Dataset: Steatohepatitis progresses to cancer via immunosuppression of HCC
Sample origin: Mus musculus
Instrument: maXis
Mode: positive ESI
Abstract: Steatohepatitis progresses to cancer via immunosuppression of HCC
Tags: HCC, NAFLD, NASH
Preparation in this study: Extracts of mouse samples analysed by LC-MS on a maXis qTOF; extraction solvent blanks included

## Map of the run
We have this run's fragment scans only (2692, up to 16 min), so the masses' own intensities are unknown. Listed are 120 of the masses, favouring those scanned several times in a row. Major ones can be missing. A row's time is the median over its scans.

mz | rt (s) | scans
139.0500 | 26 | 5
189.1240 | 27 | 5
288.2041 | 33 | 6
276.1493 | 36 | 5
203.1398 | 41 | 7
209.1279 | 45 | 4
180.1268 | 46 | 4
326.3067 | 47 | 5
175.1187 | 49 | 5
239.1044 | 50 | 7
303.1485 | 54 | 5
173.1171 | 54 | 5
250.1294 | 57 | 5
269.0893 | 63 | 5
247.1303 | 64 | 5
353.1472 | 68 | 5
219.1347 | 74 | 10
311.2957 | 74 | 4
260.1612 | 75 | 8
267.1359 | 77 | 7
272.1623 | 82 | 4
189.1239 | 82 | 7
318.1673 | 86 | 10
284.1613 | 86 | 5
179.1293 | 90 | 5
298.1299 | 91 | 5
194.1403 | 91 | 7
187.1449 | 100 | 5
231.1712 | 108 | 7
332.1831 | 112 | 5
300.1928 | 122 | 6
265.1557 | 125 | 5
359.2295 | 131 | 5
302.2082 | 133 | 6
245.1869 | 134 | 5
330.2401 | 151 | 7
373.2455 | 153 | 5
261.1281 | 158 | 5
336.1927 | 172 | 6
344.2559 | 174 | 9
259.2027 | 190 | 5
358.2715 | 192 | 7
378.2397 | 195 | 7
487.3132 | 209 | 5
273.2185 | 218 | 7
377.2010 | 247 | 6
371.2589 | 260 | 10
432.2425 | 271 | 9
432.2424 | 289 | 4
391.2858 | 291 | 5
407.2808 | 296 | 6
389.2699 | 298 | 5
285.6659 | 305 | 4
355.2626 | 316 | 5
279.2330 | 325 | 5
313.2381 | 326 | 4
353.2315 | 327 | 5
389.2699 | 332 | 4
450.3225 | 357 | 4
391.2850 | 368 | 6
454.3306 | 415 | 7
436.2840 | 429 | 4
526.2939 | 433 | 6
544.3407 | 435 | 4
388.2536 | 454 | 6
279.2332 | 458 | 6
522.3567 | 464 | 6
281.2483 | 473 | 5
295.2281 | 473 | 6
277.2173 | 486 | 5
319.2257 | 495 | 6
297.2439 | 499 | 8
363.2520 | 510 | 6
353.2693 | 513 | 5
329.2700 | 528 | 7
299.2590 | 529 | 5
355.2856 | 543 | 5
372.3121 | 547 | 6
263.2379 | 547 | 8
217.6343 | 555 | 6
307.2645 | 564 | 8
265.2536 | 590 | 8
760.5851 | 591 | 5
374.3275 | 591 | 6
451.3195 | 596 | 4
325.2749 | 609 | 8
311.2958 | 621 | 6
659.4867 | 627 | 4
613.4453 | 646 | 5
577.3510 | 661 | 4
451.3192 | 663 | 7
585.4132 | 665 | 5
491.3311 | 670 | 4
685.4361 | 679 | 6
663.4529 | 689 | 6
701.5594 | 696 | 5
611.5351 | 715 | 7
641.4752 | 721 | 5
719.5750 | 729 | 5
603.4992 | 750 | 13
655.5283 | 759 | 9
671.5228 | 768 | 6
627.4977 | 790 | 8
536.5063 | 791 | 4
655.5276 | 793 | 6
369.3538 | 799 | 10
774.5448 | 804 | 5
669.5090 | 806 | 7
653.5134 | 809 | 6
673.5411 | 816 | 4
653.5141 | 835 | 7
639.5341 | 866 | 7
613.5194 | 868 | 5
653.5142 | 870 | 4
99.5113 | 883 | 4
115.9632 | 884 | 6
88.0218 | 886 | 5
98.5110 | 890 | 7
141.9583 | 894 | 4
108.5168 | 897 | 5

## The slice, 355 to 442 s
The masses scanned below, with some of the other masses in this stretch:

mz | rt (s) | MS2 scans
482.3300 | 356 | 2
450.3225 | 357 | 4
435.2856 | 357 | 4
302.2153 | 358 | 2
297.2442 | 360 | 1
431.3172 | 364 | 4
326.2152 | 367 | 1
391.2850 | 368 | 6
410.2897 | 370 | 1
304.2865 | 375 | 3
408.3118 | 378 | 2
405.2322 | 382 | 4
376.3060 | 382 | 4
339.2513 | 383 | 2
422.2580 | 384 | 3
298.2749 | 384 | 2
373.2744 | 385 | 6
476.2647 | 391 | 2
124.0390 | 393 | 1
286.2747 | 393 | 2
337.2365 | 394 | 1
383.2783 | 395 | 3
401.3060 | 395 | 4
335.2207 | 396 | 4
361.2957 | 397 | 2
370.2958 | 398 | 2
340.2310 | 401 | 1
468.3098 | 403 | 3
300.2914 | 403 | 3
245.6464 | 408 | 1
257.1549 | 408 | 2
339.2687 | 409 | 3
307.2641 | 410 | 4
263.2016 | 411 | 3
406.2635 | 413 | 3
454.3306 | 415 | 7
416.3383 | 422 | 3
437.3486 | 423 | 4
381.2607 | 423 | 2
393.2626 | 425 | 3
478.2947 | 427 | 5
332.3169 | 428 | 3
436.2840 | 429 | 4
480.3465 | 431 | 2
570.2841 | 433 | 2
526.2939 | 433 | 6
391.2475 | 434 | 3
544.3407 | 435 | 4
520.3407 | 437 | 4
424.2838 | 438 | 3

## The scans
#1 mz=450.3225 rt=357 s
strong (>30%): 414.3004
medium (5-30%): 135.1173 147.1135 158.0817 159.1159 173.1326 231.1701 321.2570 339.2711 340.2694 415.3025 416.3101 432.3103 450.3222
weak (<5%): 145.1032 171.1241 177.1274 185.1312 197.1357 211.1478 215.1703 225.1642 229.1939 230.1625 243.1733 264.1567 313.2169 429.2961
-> [M+H]+ of C26H43NO5: Glycoursodeoxycholic acid, CC(CCC(=O)NCC(=O)O)C1CCC2C3C(O)CC4CC(O)CCC4(C)C3CCC12C, or an isomer much like it. Class: Steroids and steroid derivatives.
Peaks:
  135.1173 = C10H15+
  158.0817 = C7H12NO3+
  159.1159 = C12H15+
  173.1326 = C13H17+
  177.1274 = C12H17O+
  211.1478 = C16H19+
  229.1939 = C17H25+
  243.1733 = C17H23O+
  321.2570 = C24H33+
  414.3004 = C26H40NO3+ loss of 2 H2O
  432.3103 = C26H42NO4+ loss of H2O
  450.3222 = C26H44NO5+ precursor

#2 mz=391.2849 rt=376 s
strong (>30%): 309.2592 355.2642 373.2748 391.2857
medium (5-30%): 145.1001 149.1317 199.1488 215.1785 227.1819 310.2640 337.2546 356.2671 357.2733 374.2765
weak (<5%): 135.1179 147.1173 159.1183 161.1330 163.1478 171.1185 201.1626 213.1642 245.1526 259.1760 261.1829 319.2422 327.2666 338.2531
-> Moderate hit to 12-Ketolithocholic acid, CC(CCC(=O)O)C1CCC2C3CCC4CC(O)CCC4(C)C3CC(=O)C12C; C24H38O4 as [M+H]+. The formula is firmer than the structure. (Steroids and steroid derivatives).
Peaks:
  145.1001 = C11H13+
  149.1317 = C11H17+
  161.1330 = C12H17+
  163.1478 = C12H19+
  199.1488 = C15H19+ loss of C9H20O4
  201.1626 = C15H21+ loss of C9H18O4
  213.1642 = C16H21+ loss of C8H18O4
  215.1785 = C16H23+ loss of C8H16O4
  245.1526 = C16H21O2+ loss of C8H18O2
  261.1829 = C17H25O2+ loss of C7H14O2
  309.2592 = C23H33+
  319.2422 = C24H31+
  327.2666 = C23H35O+ loss of CH2O2 + H2O
  355.2642 = C24H35O2+ loss of 2 H2O
  373.2748 = C24H37O3+ loss of H2O
  391.2857 = C24H39O4+ precursor

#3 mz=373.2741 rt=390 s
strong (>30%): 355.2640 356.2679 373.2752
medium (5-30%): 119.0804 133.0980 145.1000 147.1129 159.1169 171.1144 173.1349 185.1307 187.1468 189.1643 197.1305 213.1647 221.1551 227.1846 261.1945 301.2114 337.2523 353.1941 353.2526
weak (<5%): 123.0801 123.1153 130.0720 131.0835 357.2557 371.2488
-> Ion formula C24H37O3+; adduct and structure open. Class: Steroids and steroid derivatives.
Structure candidates for C24H40O5 [M+H-2H2O]+, most likely first:
  7% cholic acid, CC(CCC(=O)O)C1CCC2C3C(O)CC4CC(O)CCC4(C)C3CC(O)C12C
  3% 1,3,12-Trihydroxycholan-24-oic acid, CC(CCC(=O)O)C1CCC2C3CCC4CC(O)CC(O)C4(C)C3CC(O)C12C
  90% other
Peaks:
  123.0801 = C8H11O+
  145.1000 = C11H13+
  159.1169 = C12H15+
  185.1307 = C14H17+ loss of C10H20O3
  187.1468 = C14H19+ loss of C10H18O3
  189.1643 = C14H21+ loss of C10H16O3
  213.1647 = C16H21+ loss of C8H16O3
  337.2523 = C24H33O+ loss of 2 H2O
  355.2640 = C24H35O2+ loss of H2O
  373.2752 = C24H37O3+ precursor

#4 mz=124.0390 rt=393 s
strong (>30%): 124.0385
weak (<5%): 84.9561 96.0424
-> Ion formula probably C6H6NO2+.

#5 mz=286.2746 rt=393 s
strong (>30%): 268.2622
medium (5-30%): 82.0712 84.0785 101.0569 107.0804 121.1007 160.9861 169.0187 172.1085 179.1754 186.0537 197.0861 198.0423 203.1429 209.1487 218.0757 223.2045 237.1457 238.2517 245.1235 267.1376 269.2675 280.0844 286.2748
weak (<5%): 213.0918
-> Likely formula C17H35NO2 ([M+H]+, ion C17H36NO2+).
Peaks:
  121.1007 = C9H13+
  223.2045 = C15H27O+
  238.2517 = C16H32N+ loss of CH4O2
  268.2622 = C17H34NO+ loss of H2O
  286.2748 = C17H36NO2+ precursor

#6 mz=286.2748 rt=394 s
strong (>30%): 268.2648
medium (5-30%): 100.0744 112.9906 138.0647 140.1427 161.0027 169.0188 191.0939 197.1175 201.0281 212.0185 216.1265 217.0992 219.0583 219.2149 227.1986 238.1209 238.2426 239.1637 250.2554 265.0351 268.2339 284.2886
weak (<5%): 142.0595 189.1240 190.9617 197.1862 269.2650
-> A weak lead: SPB 17:1;O2, C17H35NO2, [M+H]+.
Peaks:
  100.0744 = C5H10NO+ loss of C12H26O
  140.1427 = C9H18N+ loss of C8H18O2
  227.1986 = C14H27O2+ loss of C3H9N
  268.2648 = C17H34NO+ loss of H2O

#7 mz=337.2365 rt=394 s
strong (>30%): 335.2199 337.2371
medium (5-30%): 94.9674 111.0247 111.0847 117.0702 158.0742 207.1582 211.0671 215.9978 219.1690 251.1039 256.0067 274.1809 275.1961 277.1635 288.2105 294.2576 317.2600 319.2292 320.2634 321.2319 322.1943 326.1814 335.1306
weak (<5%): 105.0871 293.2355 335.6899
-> Small ions: 117.0702 C9H9+. Tentative formulas, best first: C20H33O4+, score 0.16.

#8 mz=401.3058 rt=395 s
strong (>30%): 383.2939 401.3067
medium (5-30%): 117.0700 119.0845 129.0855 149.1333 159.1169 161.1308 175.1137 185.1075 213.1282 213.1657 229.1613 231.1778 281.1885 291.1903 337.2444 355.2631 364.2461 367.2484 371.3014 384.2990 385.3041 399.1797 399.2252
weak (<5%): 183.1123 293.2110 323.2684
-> Ion formula C26H41O3+; adduct and structure open. Class: Steroids and steroid derivatives.
Peaks:
  117.0700 = C9H9+
  119.0845 = C9H11+
  149.1333 = C11H17+
  159.1169 = C12H15+
  213.1282 = C15H17O+ loss of C11H24O2
  293.2110 = C18H29O3+ loss of C8H12
  355.2631 = C24H35O2+ loss of C2H6O
  383.2939 = C26H39O2+ loss of H2O
  401.3067 = C26H41O3+ precursor

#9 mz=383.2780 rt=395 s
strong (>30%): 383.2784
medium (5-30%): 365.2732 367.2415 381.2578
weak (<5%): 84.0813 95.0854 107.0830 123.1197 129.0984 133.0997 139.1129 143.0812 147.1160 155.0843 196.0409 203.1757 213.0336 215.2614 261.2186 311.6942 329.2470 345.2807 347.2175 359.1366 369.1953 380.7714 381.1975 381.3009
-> Small ions: 147.1160 C11H15+, 95.0854 C7H11+, 84.0813 C5H10N+. Often a marker: 84.0813 (lysine or pipecolate immonium); isomers are possible.

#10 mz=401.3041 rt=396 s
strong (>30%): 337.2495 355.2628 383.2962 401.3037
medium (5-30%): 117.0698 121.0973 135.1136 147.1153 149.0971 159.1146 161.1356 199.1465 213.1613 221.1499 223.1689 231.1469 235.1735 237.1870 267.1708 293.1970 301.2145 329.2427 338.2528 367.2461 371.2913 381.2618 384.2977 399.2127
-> Ion formula probably C26H41O3+. Class: Steroids and steroid derivatives.
Peaks:
  117.0698 = C9H9+
  199.1465 = C15H19+
  223.1689 = C14H23O2+ loss of C12H18O
  301.2145 = C20H29O2+ loss of C6H12O
  337.2495 = C24H33O+
  355.2628 = C24H35O2+ loss of C2H6O
  371.2913 = C25H39O2+ loss of CH2O
  383.2962 = C26H39O2+ loss of H2O
  401.3037 = C26H41O3+ precursor

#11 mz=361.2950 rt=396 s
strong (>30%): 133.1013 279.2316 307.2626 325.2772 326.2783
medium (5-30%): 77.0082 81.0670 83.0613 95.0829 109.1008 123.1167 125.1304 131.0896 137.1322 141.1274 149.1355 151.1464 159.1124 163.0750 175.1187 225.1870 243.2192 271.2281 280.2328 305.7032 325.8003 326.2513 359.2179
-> Ion formula probably C20H41O5+. A better scan would help confirm this.

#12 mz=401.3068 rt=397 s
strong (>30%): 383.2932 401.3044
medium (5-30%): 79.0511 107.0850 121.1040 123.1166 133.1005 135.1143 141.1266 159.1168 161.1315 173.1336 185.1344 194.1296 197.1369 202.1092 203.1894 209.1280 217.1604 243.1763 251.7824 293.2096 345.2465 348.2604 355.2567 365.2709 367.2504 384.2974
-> Ion formula C26H41O3+; adduct and structure open.
Structure candidates for C26H40O3 [M+H]+, most likely first:
  14% CC(=O)C12CCCCC1CC1C3CC(C)C4(O)CC(=O)CCC4(C)C3CCC12C
  5% CC(=O)C1CCCC2CC3C4CC(C)C5(O)CC(=O)CCC5(C)C4CCC3(C)C21
  81% other
Peaks:
  107.0850 = C8H11+
  123.1166 = C9H15+
  133.1005 = C10H13+
  141.1266 = C9H17O+
  159.1168 = C12H15+
  161.1315 = C12H17+
  194.1296 = C12H18O2+•
  293.2096 = C18H29O3+ loss of C8H12
  383.2932 = C26H39O2+ loss of H2O
  401.3044 = C26H41O3+ precursor

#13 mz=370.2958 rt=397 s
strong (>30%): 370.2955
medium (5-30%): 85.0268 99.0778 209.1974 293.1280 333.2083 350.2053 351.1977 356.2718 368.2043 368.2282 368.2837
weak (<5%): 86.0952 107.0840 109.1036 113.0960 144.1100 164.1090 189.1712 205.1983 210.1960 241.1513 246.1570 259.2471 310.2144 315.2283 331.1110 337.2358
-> Ion formula probably C21H40NO4+.

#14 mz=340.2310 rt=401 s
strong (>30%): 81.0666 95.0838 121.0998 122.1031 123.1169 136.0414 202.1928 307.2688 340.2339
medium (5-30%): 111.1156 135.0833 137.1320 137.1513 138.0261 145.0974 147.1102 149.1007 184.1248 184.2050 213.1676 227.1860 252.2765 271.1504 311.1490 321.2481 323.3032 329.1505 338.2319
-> Mass differences fit C8H13NO5 to 137.1513. Small ions: 137.1320 C10H17+, 123.1169 C9H15+, 111.1156 C8H15+.

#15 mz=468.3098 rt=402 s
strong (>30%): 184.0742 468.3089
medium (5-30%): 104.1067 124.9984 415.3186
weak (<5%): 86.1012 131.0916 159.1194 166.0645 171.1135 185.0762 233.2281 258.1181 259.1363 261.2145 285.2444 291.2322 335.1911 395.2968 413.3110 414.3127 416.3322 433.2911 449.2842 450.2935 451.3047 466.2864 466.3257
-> [M+H]+ of LPC 14:0, C22H46NO7P (rule-based lipid annotation).
Peaks:
  104.1067 = C5H14NO+
  124.9984 = C2H6O4P+
  468.3089 = C22H47NO7P+ precursor

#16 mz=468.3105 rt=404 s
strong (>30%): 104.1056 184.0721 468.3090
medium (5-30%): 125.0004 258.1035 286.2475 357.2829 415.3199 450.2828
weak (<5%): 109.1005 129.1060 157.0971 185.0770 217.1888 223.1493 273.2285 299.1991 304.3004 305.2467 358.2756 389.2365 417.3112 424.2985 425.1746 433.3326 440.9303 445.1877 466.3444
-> Level 3: LPC 14:0 | C22H46NO7P | [M+H]+.
Peaks:
  109.1005 = C8H13+
  125.0004 = C2H6O4P+
  184.0721 = C5H15NO4P+
  299.1991 = C13H32O5P+ loss of C9H15NO2
  304.3004 = C21H38N+
  305.2467 = C20H33O2+
  468.3090 = C22H47NO7P+ precursor

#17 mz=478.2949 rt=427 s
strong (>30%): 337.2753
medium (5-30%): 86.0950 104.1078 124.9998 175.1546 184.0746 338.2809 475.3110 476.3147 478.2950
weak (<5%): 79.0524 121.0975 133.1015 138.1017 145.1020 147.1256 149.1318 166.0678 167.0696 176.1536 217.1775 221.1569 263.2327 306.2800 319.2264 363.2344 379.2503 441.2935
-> Ion formula C23H45NO7P+; adduct and structure open. Class: Glycerophospholipids.
Peaks:
  104.1078 = C5H14NO+
  124.9998 = C2H6O4P+
  337.2753 = C21H37O3+ loss of C2H8NO4P
  478.2950 = C23H45NO7P+ precursor

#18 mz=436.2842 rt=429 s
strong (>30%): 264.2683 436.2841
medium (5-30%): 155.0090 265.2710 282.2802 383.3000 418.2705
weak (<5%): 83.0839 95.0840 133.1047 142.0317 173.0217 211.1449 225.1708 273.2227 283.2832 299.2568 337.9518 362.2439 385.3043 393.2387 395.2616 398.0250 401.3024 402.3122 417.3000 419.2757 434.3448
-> Ion formula C21H43NO6P+; adduct and structure open.
Peaks:
  155.0090 = C3H8O5P+
  211.1449 = C9H24O3P+
  264.2683 = C18H34N+ loss of C3H9O6P
  282.2802 = C18H36NO+ loss of C3H7O5P
  299.2568 = C18H35O3+ loss of C3H8NO3P
  362.2439 = C18H37NO4P+ loss of C3H6O2
  393.2387 = C19H38O6P+ loss of C2H5N
  418.2705 = C21H41NO5P+ loss of H2O
  436.2841 = C21H43NO6P+ precursor

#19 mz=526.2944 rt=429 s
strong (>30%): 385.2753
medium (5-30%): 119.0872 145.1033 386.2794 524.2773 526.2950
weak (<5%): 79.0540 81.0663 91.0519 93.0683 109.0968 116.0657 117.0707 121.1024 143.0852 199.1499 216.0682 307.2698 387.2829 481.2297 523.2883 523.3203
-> LPE 22:6, C27H44NO7P, [M+H]+; lysophosphatidylethanolamine by its class-specific fragments. The chain is known only by its carbons and double bonds.
Peaks:
  385.2753 = C25H37O3+ loss of C2H8NO4P
  526.2950 = C27H45NO7P+ precursor

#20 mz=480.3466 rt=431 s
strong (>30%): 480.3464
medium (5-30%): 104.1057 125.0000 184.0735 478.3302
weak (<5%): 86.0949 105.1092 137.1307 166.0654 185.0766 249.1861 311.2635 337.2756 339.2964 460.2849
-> Likely formula C24H50NO6P ([M+H]+, ion C24H51NO6P+). Class: Glycerophospholipids.
Peaks:
  104.1057 = C5H14NO+
  125.0000 = C2H6O4P+
  184.0735 = C5H15NO4P+
  480.3464 = C24H51NO6P+ precursor

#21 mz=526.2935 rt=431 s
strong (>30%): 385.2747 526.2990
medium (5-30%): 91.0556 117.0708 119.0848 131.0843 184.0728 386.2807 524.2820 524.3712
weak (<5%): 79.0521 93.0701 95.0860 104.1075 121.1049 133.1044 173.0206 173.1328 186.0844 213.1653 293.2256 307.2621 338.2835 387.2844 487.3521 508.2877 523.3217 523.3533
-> Ion formula C27H45NO7P+; adduct and structure open. Class: Glycerophospholipids.
Peaks:
  95.0860 = C7H11+
  117.0708 = C9H9+
  119.0848 = C9H11+
  131.0843 = C10H11+
  173.1328 = C13H17+
  184.0728 = C5H15NO4P+
  385.2747 = C25H37O3+ loss of C2H8NO4P

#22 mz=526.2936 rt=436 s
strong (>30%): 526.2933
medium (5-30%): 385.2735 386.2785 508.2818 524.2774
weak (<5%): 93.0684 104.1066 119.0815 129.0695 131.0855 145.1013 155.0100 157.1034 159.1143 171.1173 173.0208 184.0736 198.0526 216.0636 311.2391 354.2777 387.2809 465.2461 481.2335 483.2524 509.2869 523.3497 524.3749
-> Ion formula C27H45NO7P+; adduct and structure open. Class: Glycerophospholipids.
Peaks:
  104.1066 = C5H14NO+
  129.0695 = C10H9+
  131.0855 = C10H11+
  145.1013 = C11H13+
  155.0100 = C3H8O5P+
  173.0208 = C3H10O6P+
  184.0736 = C5H15NO4P+
  198.0526 = C5H13NO5P+
  385.2735 = C25H37O3+ loss of C2H8NO4P
  481.2335 = C25H38O7P+ loss of C2H7N
  483.2524 = C25H40O7P+ loss of C2H5N
  508.2818 = C27H43NO6P+ loss of H2O
  526.2933 = C27H45NO7P+ precursor

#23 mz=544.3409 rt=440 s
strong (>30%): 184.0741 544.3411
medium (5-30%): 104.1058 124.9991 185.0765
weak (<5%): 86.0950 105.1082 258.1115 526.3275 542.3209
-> [M+H]+ of LPC 20:4, C28H50NO7P (rule-based lipid annotation). Double-bond position and branching are not determined.
Peaks:
  104.1058 = C5H14NO+
  124.9991 = C2H6O4P+
  526.3275 = C28H49NO6P+ loss of H2O
  544.3411 = C28H51NO7P+ precursor

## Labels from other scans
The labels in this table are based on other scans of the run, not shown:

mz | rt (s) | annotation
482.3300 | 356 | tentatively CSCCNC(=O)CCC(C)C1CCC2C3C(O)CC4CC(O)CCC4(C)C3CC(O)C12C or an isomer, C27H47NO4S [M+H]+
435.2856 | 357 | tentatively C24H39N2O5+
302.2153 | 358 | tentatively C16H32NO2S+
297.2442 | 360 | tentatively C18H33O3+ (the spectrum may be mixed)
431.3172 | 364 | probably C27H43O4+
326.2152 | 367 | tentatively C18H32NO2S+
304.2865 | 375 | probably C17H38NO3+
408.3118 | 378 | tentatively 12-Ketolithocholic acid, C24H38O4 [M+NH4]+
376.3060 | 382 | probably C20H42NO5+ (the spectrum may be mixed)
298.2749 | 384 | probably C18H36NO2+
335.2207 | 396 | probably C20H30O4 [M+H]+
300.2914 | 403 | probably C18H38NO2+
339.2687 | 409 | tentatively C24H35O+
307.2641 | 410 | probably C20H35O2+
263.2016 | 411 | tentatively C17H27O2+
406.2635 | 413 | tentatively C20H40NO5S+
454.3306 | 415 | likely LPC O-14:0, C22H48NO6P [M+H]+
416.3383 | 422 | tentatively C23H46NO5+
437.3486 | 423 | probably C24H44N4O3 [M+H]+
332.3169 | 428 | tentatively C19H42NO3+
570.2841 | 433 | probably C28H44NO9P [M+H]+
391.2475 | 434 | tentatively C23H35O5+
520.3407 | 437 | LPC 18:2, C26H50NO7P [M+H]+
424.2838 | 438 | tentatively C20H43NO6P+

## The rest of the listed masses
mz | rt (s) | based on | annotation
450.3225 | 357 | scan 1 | Glycoursodeoxycholic acid or an isomer, C26H43NO5 [M+H]+
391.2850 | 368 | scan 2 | tentatively 12-Ketolithocholic acid or an isomer, C24H38O4 [M+H]+
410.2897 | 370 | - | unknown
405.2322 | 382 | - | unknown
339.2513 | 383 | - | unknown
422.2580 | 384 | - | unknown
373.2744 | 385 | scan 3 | C24H37O3+
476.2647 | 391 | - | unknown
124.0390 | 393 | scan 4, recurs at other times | tentatively C6H6NO2+ (perhaps background, or a peak's tail)
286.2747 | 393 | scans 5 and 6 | tentatively SPB 17:1;O2, C17H35NO2 [M+H]+
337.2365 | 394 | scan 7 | unknown
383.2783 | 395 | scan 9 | unknown
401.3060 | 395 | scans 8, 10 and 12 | C26H41O3+
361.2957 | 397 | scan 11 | tentatively C20H41O5+
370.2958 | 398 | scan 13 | tentatively C21H40NO4+
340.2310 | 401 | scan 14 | unknown
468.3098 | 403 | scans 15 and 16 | LPC 14:0, C22H46NO7P [M+H]+
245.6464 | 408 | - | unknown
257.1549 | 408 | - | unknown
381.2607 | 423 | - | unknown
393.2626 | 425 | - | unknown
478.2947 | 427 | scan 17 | C23H45NO7P+
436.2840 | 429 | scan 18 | C21H43NO6P+
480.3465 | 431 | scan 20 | probably C24H50NO6P [M+H]+
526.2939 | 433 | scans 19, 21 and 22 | LPE 22:6, C27H44NO7P [M+H]+
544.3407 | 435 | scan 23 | LPC 20:4, C28H50NO7P [M+H]+